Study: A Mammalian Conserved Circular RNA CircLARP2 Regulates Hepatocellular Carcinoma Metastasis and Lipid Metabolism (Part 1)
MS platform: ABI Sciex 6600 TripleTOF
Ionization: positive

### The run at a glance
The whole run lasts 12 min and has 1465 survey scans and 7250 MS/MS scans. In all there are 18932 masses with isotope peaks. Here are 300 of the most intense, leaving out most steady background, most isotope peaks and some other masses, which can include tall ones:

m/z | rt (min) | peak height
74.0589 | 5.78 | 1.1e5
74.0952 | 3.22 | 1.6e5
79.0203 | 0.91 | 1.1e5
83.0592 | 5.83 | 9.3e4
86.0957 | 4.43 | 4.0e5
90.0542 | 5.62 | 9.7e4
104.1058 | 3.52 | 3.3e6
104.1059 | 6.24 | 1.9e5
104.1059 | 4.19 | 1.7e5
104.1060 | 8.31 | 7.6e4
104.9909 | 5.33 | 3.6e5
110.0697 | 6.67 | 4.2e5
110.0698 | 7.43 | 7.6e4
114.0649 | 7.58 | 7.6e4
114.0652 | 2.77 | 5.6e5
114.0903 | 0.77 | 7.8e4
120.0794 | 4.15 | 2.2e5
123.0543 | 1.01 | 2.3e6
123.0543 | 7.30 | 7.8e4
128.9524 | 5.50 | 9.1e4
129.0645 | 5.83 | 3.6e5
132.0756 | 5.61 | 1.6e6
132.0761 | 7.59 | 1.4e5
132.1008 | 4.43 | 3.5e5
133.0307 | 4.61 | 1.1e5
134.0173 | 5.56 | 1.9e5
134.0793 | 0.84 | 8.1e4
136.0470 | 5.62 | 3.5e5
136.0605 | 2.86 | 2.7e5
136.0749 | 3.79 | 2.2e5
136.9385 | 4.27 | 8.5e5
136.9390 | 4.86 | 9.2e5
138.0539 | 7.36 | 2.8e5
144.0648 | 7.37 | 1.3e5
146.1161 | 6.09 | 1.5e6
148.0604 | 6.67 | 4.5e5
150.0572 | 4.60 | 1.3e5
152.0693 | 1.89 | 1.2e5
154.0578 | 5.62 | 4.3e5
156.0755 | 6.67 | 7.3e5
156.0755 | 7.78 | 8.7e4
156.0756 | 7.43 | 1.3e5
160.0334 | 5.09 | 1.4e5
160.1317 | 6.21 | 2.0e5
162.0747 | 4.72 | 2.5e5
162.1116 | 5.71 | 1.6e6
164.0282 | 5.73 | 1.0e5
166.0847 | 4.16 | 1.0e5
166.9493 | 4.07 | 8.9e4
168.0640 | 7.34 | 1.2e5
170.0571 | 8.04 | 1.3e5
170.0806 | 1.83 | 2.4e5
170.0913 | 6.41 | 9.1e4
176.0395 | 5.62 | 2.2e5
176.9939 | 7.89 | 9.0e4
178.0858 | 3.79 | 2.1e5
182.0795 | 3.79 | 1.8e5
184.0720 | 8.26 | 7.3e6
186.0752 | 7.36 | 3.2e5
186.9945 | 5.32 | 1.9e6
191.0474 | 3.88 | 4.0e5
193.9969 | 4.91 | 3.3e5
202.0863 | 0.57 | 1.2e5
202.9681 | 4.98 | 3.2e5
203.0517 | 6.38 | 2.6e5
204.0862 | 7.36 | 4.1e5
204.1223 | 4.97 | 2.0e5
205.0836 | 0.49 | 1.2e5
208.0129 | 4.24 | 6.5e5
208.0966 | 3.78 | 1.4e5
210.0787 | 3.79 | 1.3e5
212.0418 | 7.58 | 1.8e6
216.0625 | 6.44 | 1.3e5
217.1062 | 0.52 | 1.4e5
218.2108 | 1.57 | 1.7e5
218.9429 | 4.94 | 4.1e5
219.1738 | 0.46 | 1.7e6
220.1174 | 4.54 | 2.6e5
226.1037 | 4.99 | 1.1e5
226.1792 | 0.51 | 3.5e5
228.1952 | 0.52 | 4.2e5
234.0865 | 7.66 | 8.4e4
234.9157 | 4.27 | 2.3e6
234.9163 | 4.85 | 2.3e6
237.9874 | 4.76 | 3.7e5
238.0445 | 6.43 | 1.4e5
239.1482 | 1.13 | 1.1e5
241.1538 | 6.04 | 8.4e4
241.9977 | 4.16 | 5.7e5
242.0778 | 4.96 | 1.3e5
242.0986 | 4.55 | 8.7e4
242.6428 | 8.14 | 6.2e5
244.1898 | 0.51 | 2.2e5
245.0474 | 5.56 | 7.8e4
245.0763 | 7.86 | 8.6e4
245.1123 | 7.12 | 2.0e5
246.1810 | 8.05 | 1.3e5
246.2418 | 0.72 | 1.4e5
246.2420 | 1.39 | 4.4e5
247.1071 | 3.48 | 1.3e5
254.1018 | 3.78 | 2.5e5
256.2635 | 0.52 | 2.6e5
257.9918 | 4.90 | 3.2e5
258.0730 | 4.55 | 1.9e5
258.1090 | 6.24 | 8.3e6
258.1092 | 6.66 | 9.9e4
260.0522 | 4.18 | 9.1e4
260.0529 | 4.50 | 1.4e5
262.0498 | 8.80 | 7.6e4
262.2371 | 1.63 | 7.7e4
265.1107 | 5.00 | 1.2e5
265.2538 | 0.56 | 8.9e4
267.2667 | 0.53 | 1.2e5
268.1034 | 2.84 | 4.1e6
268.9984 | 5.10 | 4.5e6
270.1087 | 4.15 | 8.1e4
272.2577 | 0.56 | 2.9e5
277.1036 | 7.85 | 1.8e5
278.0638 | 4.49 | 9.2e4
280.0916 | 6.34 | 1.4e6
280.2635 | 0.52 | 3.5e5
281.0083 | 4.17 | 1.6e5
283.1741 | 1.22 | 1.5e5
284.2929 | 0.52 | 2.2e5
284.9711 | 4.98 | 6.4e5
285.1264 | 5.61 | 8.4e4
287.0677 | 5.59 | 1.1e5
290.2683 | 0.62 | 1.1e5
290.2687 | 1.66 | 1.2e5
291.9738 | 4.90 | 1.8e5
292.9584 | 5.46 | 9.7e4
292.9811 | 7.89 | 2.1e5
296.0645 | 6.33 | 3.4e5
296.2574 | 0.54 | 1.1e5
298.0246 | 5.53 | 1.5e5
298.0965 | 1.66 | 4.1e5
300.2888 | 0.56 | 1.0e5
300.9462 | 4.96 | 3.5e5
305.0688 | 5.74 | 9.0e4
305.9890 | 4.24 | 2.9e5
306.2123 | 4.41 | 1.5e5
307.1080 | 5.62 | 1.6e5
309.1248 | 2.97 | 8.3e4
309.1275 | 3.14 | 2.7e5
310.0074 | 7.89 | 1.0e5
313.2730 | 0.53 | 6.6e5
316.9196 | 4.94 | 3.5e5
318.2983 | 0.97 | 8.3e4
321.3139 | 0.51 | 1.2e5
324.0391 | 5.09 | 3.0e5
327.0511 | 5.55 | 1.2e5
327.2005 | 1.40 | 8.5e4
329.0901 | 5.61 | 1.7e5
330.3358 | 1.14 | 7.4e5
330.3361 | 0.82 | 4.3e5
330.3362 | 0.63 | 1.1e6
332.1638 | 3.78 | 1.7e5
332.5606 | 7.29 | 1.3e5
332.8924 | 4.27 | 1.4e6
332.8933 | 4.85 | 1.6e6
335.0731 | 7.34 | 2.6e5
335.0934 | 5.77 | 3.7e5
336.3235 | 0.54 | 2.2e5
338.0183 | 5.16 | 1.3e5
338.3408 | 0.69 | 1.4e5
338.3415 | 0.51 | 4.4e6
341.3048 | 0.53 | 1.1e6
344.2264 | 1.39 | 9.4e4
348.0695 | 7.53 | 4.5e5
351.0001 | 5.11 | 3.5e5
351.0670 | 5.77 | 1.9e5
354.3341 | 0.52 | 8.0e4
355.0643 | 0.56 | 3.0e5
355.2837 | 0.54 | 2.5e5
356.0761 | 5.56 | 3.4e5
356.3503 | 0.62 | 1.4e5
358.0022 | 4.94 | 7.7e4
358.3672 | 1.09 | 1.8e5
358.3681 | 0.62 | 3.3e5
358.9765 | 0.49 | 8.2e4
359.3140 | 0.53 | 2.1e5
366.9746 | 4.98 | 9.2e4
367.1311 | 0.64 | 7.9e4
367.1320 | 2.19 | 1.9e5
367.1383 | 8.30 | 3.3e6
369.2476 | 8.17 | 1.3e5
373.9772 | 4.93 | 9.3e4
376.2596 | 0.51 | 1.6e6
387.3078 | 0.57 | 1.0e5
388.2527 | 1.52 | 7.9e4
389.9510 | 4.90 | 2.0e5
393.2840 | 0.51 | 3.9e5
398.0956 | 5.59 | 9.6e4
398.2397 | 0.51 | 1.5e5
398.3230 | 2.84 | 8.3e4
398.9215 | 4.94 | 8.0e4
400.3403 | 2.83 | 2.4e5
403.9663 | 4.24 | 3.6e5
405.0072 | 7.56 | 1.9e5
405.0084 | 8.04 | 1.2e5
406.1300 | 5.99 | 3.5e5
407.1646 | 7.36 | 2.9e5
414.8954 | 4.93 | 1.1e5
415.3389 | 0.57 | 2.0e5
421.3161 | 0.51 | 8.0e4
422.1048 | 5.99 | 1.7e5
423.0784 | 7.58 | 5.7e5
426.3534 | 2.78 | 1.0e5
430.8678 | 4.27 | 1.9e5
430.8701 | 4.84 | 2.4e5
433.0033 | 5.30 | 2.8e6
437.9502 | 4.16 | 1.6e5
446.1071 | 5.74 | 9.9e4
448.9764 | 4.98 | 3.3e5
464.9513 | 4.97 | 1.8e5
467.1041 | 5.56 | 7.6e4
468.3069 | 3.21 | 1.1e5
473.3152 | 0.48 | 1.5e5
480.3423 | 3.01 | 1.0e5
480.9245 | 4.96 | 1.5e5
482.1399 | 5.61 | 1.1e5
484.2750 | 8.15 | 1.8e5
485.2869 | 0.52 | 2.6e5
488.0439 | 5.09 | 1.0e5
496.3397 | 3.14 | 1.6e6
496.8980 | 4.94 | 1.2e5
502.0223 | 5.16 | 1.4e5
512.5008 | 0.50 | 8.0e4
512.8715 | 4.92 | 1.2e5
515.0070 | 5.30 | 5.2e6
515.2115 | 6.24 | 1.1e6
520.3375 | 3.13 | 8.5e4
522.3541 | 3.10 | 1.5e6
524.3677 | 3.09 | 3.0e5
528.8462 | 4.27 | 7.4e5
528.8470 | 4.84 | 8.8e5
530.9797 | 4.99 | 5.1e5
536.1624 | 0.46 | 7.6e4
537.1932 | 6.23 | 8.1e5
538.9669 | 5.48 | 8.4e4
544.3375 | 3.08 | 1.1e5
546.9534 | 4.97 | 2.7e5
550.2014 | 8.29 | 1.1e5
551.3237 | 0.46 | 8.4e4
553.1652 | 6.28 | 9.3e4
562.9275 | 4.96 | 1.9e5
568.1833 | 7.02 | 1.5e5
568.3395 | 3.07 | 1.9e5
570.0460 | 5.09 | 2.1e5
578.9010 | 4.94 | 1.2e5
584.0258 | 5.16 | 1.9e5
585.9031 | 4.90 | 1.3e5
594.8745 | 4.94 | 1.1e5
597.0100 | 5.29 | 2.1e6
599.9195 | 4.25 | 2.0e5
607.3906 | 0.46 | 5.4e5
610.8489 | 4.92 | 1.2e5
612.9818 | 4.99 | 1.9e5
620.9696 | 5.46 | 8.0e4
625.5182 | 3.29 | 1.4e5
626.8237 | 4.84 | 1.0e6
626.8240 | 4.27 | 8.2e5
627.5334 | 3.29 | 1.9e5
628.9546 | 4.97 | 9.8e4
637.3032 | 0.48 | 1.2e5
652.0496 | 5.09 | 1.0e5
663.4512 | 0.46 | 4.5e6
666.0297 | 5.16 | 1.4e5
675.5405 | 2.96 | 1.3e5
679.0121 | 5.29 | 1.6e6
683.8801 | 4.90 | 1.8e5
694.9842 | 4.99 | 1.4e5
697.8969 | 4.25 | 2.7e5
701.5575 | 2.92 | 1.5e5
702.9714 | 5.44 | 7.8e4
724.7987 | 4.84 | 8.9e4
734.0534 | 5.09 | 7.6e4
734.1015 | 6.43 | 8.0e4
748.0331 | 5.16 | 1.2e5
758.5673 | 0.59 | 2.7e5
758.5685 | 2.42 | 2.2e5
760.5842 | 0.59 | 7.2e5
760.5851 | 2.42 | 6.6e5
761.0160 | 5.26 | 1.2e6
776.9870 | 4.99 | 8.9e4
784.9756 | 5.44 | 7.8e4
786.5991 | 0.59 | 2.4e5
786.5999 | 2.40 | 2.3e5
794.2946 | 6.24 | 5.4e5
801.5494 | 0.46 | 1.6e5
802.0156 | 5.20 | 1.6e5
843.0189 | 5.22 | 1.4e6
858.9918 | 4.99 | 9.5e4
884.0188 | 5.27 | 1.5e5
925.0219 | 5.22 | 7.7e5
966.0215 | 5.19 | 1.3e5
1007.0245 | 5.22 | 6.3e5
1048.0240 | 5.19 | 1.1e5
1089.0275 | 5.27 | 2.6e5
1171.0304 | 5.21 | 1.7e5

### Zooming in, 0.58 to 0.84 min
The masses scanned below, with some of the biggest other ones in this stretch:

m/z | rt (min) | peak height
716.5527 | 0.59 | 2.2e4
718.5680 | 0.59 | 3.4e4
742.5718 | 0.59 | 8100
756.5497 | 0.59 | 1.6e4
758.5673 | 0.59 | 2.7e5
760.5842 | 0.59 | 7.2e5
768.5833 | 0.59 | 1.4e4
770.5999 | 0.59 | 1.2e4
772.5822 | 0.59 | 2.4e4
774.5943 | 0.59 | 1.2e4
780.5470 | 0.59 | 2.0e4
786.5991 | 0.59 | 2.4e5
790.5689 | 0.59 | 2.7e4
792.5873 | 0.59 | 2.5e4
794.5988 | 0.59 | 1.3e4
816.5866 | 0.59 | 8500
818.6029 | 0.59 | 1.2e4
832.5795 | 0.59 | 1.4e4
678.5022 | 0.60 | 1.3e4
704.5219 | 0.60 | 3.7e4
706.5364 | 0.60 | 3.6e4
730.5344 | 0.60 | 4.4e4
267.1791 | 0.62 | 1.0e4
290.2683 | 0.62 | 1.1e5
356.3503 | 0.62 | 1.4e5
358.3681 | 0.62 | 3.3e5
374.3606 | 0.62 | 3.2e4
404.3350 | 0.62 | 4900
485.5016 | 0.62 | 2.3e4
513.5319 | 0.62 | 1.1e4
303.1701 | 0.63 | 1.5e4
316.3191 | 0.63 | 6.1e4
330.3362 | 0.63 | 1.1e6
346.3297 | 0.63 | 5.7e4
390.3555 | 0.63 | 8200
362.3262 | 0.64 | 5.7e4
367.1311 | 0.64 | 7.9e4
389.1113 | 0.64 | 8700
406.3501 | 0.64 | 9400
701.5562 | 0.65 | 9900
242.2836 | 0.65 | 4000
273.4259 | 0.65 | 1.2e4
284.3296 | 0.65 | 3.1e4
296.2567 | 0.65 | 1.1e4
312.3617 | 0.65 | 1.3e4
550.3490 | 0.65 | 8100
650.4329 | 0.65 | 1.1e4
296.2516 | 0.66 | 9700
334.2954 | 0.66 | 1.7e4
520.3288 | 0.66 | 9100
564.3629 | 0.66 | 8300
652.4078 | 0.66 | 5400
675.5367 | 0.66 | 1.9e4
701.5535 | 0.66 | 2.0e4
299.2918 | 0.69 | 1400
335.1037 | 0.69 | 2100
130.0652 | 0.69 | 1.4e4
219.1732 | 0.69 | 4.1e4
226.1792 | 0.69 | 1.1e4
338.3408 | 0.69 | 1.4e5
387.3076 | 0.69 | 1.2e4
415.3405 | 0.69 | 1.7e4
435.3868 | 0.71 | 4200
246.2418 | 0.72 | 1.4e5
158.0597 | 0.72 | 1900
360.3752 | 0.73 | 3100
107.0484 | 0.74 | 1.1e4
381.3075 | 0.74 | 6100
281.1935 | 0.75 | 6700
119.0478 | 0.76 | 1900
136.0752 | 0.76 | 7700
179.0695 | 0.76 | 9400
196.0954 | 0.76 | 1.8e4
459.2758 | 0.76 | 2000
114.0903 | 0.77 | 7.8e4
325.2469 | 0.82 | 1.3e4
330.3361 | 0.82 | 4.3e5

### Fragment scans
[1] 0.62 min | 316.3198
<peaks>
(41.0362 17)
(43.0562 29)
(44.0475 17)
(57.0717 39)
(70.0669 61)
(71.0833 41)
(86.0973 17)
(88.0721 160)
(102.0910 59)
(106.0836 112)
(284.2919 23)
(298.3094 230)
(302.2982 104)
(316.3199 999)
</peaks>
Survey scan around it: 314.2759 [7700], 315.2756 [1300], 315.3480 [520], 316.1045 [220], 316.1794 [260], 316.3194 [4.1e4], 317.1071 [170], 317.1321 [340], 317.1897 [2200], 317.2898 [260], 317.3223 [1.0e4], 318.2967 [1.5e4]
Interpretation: Tentative composition C19H42NO2+. A better scan would help confirm this.

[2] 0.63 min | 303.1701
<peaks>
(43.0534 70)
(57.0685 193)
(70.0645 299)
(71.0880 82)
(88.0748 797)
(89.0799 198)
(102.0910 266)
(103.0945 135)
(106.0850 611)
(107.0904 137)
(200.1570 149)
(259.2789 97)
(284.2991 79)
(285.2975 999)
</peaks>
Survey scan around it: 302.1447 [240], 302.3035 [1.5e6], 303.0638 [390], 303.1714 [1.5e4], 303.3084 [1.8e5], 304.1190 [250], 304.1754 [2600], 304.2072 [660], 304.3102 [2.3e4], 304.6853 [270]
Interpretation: Tentative composition C17H23N2O3+. The call may need more than this one scan. (p = 0.67) The spectrum may be mixed.
Structure candidates for C17H22N2O3 [M+H]+, most likely first: CCC1=C(C)C(=O)NC1=Cc1[nH]c(C)c(CCC(=O)O)c1C 0.10; CCC1=C(CC)C(=Cc2[nH]cc(CCC(=O)O)c2C)NC1=O 0.03; not listed 0.87
Peaks: 43.0534 C3H7+; 57.0685 C4H9+; 70.0645 C4H8N+; 88.0748 C4H10NO+; 102.0910 C5H12NO+; 106.0850 C4H12NO2+

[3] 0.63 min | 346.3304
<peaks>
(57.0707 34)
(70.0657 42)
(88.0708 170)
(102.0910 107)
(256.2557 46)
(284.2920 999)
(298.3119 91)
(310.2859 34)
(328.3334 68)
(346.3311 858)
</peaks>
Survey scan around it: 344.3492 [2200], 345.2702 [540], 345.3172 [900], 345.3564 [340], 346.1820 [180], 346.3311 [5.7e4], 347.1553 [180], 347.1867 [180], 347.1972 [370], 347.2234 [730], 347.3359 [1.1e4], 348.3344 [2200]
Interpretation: Tentatively 2-[2-(2-hydroxyethoxy)ethyl-tetradecylamino]ethanol, CCCCCCCCCCCCCCN(CCO)CCOCCO or a related isomer (C20H43NO3, [M+H]+). (p = 0.51).
Structure candidates for C20H43NO3 [M+H]+, most likely first: 2-[2-(2-hydroxyethoxy)ethyl-tetradecylamino]ethanol, CCCCCCCCCCCCCCN(CCO)CCOCCO 0.44; not listed 0.56
Peaks: 70.0657 C4H8N+; 102.0910 C5H12NO+; 284.2920 C18H38NO+ loss of C2H6O2; 298.3119 C19H40NO+ loss of CH4O2; 346.3311 C20H44NO3+ precursor

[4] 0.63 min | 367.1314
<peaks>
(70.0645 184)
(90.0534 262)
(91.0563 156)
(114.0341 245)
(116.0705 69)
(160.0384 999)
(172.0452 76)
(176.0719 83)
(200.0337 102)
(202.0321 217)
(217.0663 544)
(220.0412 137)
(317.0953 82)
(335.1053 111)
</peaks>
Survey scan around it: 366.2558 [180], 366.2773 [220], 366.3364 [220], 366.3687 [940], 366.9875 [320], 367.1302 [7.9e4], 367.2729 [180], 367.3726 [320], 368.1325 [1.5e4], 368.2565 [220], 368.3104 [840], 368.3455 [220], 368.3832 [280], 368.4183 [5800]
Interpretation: [M+H]+ of C17H22N2O5S; best candidate, uncertain: COC(=O)C(NC(=O)Cc1ccccc1)C1NC(C(=O)O)C(C)(C)S1. (p = 0.70). Class: Carboxylic acids and derivatives.
Structure candidates for C17H22N2O5S [M+H]+, most likely first: COC(=O)C(NC(=O)Cc1ccccc1)C1NC(C(=O)O)C(C)(C)S1 0.70; not listed 0.30
Peaks: 70.0645 C4H8N+; 90.0534 C3H8NO2+; 91.0563 C4H11S+; 116.0705 C5H10NO2+; 160.0384 C9H6NO2+; 176.0719 C10H10NO2+; 200.0337 C11H6NO3+; 202.0321 C11H8NOS+; 220.0412 C11H10NO2S+; 317.0953 C16H17N2O3S+; 335.1053 C16H19N2O4S+ loss of CH4O

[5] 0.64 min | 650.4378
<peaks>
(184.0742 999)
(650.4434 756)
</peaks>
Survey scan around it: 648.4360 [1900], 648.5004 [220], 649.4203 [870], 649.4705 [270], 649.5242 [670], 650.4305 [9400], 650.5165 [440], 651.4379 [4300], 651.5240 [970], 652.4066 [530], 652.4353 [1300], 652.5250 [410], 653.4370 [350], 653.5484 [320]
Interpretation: Likely the lipid PC 25:1;O (C33H64NO9P, [M+H]+). (p = 0.81)

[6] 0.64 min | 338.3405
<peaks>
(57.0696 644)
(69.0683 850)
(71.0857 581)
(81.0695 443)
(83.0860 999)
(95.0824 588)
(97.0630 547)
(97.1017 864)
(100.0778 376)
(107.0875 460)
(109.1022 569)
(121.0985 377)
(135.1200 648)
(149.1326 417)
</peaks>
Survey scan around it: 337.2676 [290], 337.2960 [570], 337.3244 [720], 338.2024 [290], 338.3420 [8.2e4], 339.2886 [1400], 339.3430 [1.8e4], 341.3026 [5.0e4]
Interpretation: Likely the lipid FA 22:1 amide (C22H43NO, [M+H]+). (p = 0.84).
Peaks: 57.0696 C4H9+; 69.0683 C5H9+; 71.0857 C5H11+; 81.0695 C6H9+; 83.0860 C6H11+; 97.1017 C7H13+; 109.1022 C8H13+; 149.1326 C11H17+

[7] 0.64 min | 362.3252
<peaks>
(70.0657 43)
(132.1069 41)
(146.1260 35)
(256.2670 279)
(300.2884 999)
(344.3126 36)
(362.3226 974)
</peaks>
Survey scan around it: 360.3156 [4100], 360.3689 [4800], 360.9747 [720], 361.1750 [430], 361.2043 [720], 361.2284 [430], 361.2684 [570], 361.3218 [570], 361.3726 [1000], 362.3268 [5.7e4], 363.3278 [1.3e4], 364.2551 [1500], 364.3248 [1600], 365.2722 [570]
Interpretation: Ion C20H44NO4+, likely [M+H]+ of C20H43NO4; structure open. (p = 0.81). Class: Organonitrogen compounds. A better scan would help confirm this.
Structure candidates for C20H43NO4 [M+H]+, most likely first: CCCCCCCCCCCCN(CCOCCO)CCOCCO 0.32; not listed 0.68
Peaks: 70.0657 C4H8N+; 300.2884 C18H38NO2+ loss of C2H6O2; 362.3226 C20H44NO4+ precursor

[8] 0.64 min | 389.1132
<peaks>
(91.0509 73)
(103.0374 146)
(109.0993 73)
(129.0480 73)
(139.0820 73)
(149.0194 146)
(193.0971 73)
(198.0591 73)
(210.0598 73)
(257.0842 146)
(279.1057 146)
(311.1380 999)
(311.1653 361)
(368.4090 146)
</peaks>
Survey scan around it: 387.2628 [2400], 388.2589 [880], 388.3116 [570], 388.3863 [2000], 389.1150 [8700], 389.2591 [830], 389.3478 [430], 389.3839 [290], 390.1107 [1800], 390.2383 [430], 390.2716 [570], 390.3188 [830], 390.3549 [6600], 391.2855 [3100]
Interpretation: Appears at about the same time as scan 4, and the two masses fit one molecule, C17H22N2O5S, as [M+H]+ there and [M+Na]+ here. That would make the ion C17H22N2NaO5S+.
Peaks: 103.0374 C4H7O3+; 129.0480 C5H9N2S+; 198.0591 C9H12NO2S+; 210.0598 C10H12NO2S+; 257.0842 C12H17O4S+; 279.1057 C15H19O3S+; 311.1380 C16H20N2NaO3+ loss of CH2O2S

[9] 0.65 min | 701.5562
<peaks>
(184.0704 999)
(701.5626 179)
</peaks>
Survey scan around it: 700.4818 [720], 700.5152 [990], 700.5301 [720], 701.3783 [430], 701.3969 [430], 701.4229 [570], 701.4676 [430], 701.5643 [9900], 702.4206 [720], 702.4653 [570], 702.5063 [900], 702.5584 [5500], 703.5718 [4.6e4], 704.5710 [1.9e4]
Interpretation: Ion formula C39H78N2O6P+; adduct and structure open. A better scan would help confirm this.

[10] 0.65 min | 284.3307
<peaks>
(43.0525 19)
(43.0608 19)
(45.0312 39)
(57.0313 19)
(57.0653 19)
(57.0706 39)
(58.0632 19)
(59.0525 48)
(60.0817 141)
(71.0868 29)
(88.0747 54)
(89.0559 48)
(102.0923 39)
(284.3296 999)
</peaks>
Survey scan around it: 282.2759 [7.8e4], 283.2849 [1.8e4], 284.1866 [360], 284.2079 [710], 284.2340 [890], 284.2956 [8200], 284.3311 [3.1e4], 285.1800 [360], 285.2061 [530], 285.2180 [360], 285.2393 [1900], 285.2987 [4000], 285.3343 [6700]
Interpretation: Tentative composition C19H42N+.

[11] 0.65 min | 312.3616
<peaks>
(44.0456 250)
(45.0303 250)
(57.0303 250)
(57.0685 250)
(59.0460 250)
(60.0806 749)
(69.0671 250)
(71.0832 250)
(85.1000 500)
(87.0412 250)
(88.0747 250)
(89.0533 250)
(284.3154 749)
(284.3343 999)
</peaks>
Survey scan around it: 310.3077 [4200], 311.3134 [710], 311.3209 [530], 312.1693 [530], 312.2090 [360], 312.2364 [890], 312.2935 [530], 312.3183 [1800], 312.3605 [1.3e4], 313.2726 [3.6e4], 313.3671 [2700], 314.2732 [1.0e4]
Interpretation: Low-mass fragments fit 88.0747 C4H10NO+, 85.1000 C6H13+, 60.0806 C3H10N+, 57.0685 C4H9+.

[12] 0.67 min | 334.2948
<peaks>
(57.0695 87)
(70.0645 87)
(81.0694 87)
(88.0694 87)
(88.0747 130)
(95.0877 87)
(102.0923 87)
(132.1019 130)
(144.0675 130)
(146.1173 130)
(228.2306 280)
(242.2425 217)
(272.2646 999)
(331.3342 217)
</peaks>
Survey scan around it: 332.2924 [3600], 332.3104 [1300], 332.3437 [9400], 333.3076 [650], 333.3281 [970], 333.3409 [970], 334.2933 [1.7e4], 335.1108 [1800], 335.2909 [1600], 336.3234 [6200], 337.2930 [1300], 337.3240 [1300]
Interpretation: Tentative composition C18H40NO4+. The call may need more than this one scan. Much of the strong signal is not assigned to this ion.

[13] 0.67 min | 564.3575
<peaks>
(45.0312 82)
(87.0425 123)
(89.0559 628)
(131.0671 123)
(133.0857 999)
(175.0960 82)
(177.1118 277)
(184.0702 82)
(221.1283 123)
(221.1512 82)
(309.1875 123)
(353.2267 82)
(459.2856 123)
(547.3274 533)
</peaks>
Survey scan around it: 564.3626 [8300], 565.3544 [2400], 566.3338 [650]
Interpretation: Likely dodecaethylene glycol, OCCOCCOCCOCCOCCOCCOCCOCCOCCOCCOCCOCCO or a close isomer (C24H50O13, [M+NH4]+). (p = 0.90). Class: Organooxygen compounds.
Structure candidates for C24H50O13 [M+NH4]+, most likely first: dodecaethylene glycol, OCCOCCOCCOCCOCCOCCOCCOCCOCCOCCOCCOCCO 0.46; not listed 0.54
Peaks: 87.0425 C4H7O2+; 133.0857 C6H13O3+; 175.0960 C8H15O4+; 177.1118 C8H17O4+; 221.1512 C14H21O2+; 309.1875 C14H29O7+; 547.3274 C24H51O13+ loss of NH3

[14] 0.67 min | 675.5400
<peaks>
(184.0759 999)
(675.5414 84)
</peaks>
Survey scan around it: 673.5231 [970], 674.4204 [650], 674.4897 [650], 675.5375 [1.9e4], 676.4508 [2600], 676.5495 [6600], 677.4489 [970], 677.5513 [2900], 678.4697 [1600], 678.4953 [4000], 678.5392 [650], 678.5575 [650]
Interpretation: Ion C37H76N2O6P+, likely [M+H]+ of C37H75N2O6P; structure open. (p = 0.72). Class: Sphingolipids.
Peaks: 184.0759 C12H10NO+; 675.5414 C37H76N2O6P+ precursor

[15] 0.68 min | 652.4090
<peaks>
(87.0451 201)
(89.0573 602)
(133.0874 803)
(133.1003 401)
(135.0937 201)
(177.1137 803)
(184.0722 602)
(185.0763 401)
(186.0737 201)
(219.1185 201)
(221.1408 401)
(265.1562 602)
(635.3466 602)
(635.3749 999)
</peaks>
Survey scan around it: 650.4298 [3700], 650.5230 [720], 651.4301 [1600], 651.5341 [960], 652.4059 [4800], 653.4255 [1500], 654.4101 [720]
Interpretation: Low-mass fragments fit 87.0451 C4H7O2+. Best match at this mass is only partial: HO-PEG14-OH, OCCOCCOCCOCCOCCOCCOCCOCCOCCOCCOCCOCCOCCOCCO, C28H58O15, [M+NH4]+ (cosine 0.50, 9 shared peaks).

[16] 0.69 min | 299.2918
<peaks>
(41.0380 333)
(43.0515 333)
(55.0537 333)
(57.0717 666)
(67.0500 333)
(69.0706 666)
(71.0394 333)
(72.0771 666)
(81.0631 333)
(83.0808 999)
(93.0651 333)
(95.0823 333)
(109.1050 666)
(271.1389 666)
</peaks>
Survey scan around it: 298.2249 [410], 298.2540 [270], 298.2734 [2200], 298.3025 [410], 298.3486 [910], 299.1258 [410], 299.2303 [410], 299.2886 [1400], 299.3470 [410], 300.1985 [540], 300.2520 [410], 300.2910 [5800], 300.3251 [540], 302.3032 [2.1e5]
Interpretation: Tentative composition C19H39O2+. Another ion of the same compound would help confirm this. Much of the strong signal is not assigned to this ion.

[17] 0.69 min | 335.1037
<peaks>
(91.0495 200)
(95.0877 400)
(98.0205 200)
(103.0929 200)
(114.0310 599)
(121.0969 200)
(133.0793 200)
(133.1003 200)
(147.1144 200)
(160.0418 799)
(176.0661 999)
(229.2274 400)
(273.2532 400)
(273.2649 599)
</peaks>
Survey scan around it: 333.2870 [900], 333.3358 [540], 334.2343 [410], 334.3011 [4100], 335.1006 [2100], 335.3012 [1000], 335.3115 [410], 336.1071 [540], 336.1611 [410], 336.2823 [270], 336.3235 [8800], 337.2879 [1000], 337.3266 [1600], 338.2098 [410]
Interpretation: Likely Penicillin G, CC1(C)SC2C(NC(=O)Cc3ccccc3)C(=O)N2C1C(=O)O or a close isomer (C16H18N2O4S, [M+H]+). (p = 0.83).
Structure candidates for C16H18N2O4S [M+H]+, most likely first: Penicillin G, CC1(C)SC2C(NC(=O)Cc3ccccc3)C(=O)N2C1C(=O)O 0.42; not listed 0.58
Peaks: 91.0495 C2H7N2O2+; 121.0969 C4H13N2O2+; 133.0793 C5H13N2S+; 133.1003 C10H13+; 160.0418 C6H10NO2S+

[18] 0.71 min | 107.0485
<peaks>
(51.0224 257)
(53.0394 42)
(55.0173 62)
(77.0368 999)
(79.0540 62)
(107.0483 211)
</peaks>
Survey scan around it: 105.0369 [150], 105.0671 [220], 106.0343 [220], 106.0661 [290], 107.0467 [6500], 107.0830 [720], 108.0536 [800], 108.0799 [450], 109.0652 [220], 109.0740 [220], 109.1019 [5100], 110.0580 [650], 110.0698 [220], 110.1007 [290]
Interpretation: Tentative composition C7H7O+. May be an in-source fragment.

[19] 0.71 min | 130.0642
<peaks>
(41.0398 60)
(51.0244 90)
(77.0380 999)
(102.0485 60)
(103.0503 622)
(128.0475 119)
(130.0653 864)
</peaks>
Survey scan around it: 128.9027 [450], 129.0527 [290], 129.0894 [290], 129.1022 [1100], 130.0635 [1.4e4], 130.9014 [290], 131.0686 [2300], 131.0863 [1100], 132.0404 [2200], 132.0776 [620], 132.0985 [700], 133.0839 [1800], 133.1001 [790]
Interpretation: Ion formula C9H8N+; adduct and structure open. A better scan would help confirm this. (p = 0.98).
Peaks: 41.0398 C3H5+ loss of C6H3N; 77.0380 C6H5+ loss of C3H3N; 130.0653 C9H8N+ precursor

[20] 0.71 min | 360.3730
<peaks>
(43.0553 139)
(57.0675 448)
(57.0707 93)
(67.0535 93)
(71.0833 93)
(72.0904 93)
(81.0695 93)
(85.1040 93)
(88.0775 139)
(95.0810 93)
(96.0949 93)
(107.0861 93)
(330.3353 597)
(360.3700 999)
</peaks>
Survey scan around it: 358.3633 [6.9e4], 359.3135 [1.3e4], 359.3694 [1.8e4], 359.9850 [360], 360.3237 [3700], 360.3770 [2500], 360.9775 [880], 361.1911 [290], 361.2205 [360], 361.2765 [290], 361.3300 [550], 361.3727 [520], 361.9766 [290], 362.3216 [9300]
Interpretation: Low-mass fragments fit 107.0861 C8H11+, 57.0707 C4H9+, 43.0553 C3H7+.

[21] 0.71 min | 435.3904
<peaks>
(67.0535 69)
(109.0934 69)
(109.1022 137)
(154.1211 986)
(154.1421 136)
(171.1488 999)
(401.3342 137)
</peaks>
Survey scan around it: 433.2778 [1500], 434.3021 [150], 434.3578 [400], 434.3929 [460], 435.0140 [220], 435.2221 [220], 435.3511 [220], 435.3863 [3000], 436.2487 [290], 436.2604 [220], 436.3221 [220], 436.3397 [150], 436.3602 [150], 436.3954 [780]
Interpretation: Ion formula C27H51N2O2+; adduct and structure open. (p = 1.00).
Peaks: 67.0535 C5H7+; 109.1022 C8H13+; 154.1211 C9H16NO+; 171.1488 C9H19N2O+

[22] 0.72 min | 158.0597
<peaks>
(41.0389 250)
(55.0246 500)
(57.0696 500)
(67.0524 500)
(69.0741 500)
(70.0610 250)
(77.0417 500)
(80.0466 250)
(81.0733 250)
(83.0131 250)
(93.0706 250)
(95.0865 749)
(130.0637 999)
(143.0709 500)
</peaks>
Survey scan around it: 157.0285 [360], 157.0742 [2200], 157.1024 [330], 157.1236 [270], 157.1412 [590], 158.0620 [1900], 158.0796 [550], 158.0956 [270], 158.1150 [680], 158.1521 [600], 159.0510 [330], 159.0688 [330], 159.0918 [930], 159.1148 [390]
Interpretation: Ion formula C10H8NO+; adduct and structure open. A better scan would help confirm this. Much of the strong signal is not assigned to this ion. The spectrum may be mixed.

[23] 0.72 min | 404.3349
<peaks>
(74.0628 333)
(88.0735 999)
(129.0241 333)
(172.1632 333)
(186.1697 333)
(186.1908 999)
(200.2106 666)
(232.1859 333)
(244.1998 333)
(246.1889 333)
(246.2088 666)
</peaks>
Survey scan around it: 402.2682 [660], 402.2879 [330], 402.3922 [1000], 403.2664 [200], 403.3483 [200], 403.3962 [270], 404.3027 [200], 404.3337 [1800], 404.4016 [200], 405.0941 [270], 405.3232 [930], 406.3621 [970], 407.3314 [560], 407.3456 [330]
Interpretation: Tentative composition C22H46NO5+. Another ion of the same compound would help confirm this. Much of the strong signal is not assigned to this ion.

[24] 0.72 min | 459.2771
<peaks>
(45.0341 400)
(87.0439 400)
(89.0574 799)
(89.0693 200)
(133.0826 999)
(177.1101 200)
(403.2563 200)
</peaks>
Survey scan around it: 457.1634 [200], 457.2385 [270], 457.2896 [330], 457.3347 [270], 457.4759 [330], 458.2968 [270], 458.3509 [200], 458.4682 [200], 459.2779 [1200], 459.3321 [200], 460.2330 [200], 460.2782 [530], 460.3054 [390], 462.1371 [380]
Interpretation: Tentative composition C20H43O11+. A better scan would help confirm this. Much of the strong signal is not assigned to this ion.

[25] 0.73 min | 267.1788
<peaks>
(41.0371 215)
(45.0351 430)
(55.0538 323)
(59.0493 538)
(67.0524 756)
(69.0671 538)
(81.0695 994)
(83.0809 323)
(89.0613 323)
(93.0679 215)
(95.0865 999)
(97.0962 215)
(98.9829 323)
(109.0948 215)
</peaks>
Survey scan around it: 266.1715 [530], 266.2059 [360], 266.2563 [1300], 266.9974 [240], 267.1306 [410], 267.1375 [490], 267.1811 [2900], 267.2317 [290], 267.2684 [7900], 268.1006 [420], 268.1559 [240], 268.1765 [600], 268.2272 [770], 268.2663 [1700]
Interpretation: Low-mass fragments fit 95.0865 C7H11+, 59.0493 C3H7O+, 55.0538 C4H7+, 41.0371 C3H5+. The spectrum may be mixed.

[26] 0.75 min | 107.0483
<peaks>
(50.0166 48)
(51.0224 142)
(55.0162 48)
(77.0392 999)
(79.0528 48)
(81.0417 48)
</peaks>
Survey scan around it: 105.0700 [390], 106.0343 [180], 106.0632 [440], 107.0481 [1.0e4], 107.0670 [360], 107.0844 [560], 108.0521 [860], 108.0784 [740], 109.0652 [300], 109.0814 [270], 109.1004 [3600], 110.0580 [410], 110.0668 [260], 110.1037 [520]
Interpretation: Ion formula C7H7O+; adduct and structure open. May be an in-source fragment. (p = 1.00).
Peaks: 51.0224 C4H3+ loss of C3H4O; 55.0162 C3H3O+ loss of C4H4; 77.0392 C6H5+ loss of CH2O; 79.0528 C6H7+ loss of CO

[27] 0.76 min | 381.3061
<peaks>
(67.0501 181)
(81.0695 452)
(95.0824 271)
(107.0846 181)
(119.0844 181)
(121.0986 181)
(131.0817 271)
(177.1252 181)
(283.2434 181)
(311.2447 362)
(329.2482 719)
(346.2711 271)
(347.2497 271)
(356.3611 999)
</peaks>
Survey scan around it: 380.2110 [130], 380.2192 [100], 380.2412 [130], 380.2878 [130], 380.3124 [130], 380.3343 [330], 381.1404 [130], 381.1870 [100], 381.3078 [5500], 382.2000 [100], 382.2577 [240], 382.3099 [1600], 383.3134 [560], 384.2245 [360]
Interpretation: Mass differences fit H2O + NH3 to 346.2711.

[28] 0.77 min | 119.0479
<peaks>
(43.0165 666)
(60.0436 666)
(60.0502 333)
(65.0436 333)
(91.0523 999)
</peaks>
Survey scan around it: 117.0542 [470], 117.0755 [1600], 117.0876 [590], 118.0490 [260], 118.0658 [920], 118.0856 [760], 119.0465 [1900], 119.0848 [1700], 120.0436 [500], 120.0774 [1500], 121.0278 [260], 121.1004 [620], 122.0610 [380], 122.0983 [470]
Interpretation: Ion formula C8H7O+; adduct and structure open. May be an in-source fragment.

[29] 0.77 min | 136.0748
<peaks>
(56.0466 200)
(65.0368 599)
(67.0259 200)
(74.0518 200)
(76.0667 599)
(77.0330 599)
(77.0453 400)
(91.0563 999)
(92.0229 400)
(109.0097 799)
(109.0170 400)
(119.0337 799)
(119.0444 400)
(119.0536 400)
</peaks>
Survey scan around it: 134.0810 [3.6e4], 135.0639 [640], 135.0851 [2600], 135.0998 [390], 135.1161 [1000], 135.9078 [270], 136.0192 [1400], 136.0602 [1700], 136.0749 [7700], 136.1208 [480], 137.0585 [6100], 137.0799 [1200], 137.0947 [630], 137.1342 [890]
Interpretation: Tentative composition C8H10NO+. A better scan would help confirm this. Much of the strong signal is not assigned to this ion.

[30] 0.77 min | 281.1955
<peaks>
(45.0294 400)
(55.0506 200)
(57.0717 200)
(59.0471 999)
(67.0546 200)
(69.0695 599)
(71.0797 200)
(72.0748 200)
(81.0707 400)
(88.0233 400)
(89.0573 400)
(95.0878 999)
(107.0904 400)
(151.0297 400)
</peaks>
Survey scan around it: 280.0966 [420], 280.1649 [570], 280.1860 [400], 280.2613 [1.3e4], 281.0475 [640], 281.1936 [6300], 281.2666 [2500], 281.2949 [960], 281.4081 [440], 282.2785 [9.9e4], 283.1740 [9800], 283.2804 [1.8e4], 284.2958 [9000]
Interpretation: Low-mass fragments fit 81.0707 C6H9+, 69.0695 C5H9+, 67.0546 C5H7+.

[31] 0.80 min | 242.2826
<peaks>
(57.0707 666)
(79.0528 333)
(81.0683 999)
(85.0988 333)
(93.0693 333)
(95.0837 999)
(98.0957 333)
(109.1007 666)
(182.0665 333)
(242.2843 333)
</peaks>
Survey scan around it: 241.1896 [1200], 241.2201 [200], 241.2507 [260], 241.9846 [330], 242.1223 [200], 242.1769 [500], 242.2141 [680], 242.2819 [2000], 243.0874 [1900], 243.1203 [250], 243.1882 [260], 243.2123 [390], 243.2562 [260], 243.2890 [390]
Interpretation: Tentative composition C16H36N+. A better scan would help confirm this. The spectrum may be mixed.

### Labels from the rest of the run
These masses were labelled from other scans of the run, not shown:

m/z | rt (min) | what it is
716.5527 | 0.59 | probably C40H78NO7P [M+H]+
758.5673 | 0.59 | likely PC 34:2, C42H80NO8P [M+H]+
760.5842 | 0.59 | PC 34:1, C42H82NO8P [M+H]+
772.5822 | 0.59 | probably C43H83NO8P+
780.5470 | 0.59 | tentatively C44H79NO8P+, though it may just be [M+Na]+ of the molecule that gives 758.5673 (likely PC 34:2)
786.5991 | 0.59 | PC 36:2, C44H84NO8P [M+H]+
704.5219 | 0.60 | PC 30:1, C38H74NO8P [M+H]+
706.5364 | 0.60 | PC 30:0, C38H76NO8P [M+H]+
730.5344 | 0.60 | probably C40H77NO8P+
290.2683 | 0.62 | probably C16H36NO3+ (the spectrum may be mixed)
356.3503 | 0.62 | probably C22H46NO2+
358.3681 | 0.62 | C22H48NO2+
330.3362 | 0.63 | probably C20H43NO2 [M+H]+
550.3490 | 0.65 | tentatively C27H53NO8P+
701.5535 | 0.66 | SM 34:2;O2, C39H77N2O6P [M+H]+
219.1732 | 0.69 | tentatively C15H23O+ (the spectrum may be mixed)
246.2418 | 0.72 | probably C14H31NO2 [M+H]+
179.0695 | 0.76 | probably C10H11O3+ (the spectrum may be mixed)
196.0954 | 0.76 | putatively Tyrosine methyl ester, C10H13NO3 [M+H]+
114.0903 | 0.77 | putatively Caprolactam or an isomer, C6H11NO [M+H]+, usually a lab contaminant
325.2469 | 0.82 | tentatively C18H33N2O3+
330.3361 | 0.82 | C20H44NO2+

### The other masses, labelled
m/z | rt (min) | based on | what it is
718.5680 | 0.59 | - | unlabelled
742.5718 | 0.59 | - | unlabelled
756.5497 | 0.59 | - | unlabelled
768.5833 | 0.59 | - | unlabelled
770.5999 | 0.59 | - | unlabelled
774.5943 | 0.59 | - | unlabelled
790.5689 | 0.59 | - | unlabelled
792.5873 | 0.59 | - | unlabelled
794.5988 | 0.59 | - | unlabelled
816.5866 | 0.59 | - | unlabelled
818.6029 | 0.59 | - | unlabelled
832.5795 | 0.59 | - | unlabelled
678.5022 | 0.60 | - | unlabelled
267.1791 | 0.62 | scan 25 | unlabelled
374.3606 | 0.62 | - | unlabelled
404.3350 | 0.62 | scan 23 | tentatively C22H46NO5+ (the spectrum may be mixed)
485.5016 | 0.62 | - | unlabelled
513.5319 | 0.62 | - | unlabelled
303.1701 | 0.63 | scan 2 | tentatively C17H23N2O3+ (the spectrum may be mixed)
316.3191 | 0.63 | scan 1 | tentatively C19H42NO2+
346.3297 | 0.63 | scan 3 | tentatively 2-[2-(2-hydroxyethoxy)ethyl-tetradecylamino]ethanol or an isomer, C20H43NO3 [M+H]+, usually a lab contaminant
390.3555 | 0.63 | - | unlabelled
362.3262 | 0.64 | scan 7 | probably C20H43NO4 [M+H]+
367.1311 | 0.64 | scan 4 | tentatively COC(=O)C(NC(=O)Cc1ccccc1)C1NC(C(=O)O)C(C)(C)S1, C17H22N2O5S [M+H]+
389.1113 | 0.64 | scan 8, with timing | probably [M+Na]+ of the molecule that gives 367.1311 (C17H22N2O5S)
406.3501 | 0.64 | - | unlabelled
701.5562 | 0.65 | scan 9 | probably C39H78N2O6P+
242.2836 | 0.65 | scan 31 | tentatively C16H36N+ (the spectrum may be mixed)
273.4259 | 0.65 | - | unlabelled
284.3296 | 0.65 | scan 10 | tentatively C19H42N+
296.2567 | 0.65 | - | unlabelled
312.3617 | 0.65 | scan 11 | unlabelled
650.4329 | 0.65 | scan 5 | likely PC 25:1;O, C33H64NO9P [M+H]+
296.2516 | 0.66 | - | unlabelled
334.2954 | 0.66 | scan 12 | tentatively C18H40NO4+ (the spectrum may be mixed)
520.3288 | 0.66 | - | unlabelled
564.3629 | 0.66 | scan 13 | likely dodecaethylene glycol or an isomer, C24H50O13 [M+NH4]+, usually a lab contaminant
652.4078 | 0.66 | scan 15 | unlabelled
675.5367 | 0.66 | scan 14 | probably C37H75N2O6P [M+H]+
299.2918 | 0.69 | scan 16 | tentatively C19H39O2+ (the spectrum may be mixed)
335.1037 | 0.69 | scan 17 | likely Penicillin G or an isomer, C16H18N2O4S [M+H]+
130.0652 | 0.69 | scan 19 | probably C9H8N+
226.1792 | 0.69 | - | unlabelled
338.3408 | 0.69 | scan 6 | likely FA 22:1 amide, C22H43NO [M+H]+, usually a lab contaminant
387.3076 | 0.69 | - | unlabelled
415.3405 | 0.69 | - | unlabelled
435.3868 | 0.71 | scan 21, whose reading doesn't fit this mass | unlabelled
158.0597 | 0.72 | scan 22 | probably C10H8NO+ (the spectrum may be mixed)
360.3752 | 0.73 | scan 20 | unlabelled
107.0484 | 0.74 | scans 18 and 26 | tentatively C7H7O+
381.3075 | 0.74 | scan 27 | unlabelled
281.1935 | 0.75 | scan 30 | unlabelled
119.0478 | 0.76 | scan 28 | probably C8H7O+
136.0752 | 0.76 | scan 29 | tentatively C8H10NO+ (the spectrum may be mixed)
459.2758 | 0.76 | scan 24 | tentatively C20H43O11+ (the spectrum may be mixed)

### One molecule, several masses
- At 0.64 min, 2 masses probably come from one molecule, tentatively COC(=O)C(NC(=O)Cc1ccccc1)C1NC(C(=O)O)C(C)(C)S1 (C17H22N2O5S): 367.1311 [M+H]+ and 389.1113 [M+Na]+.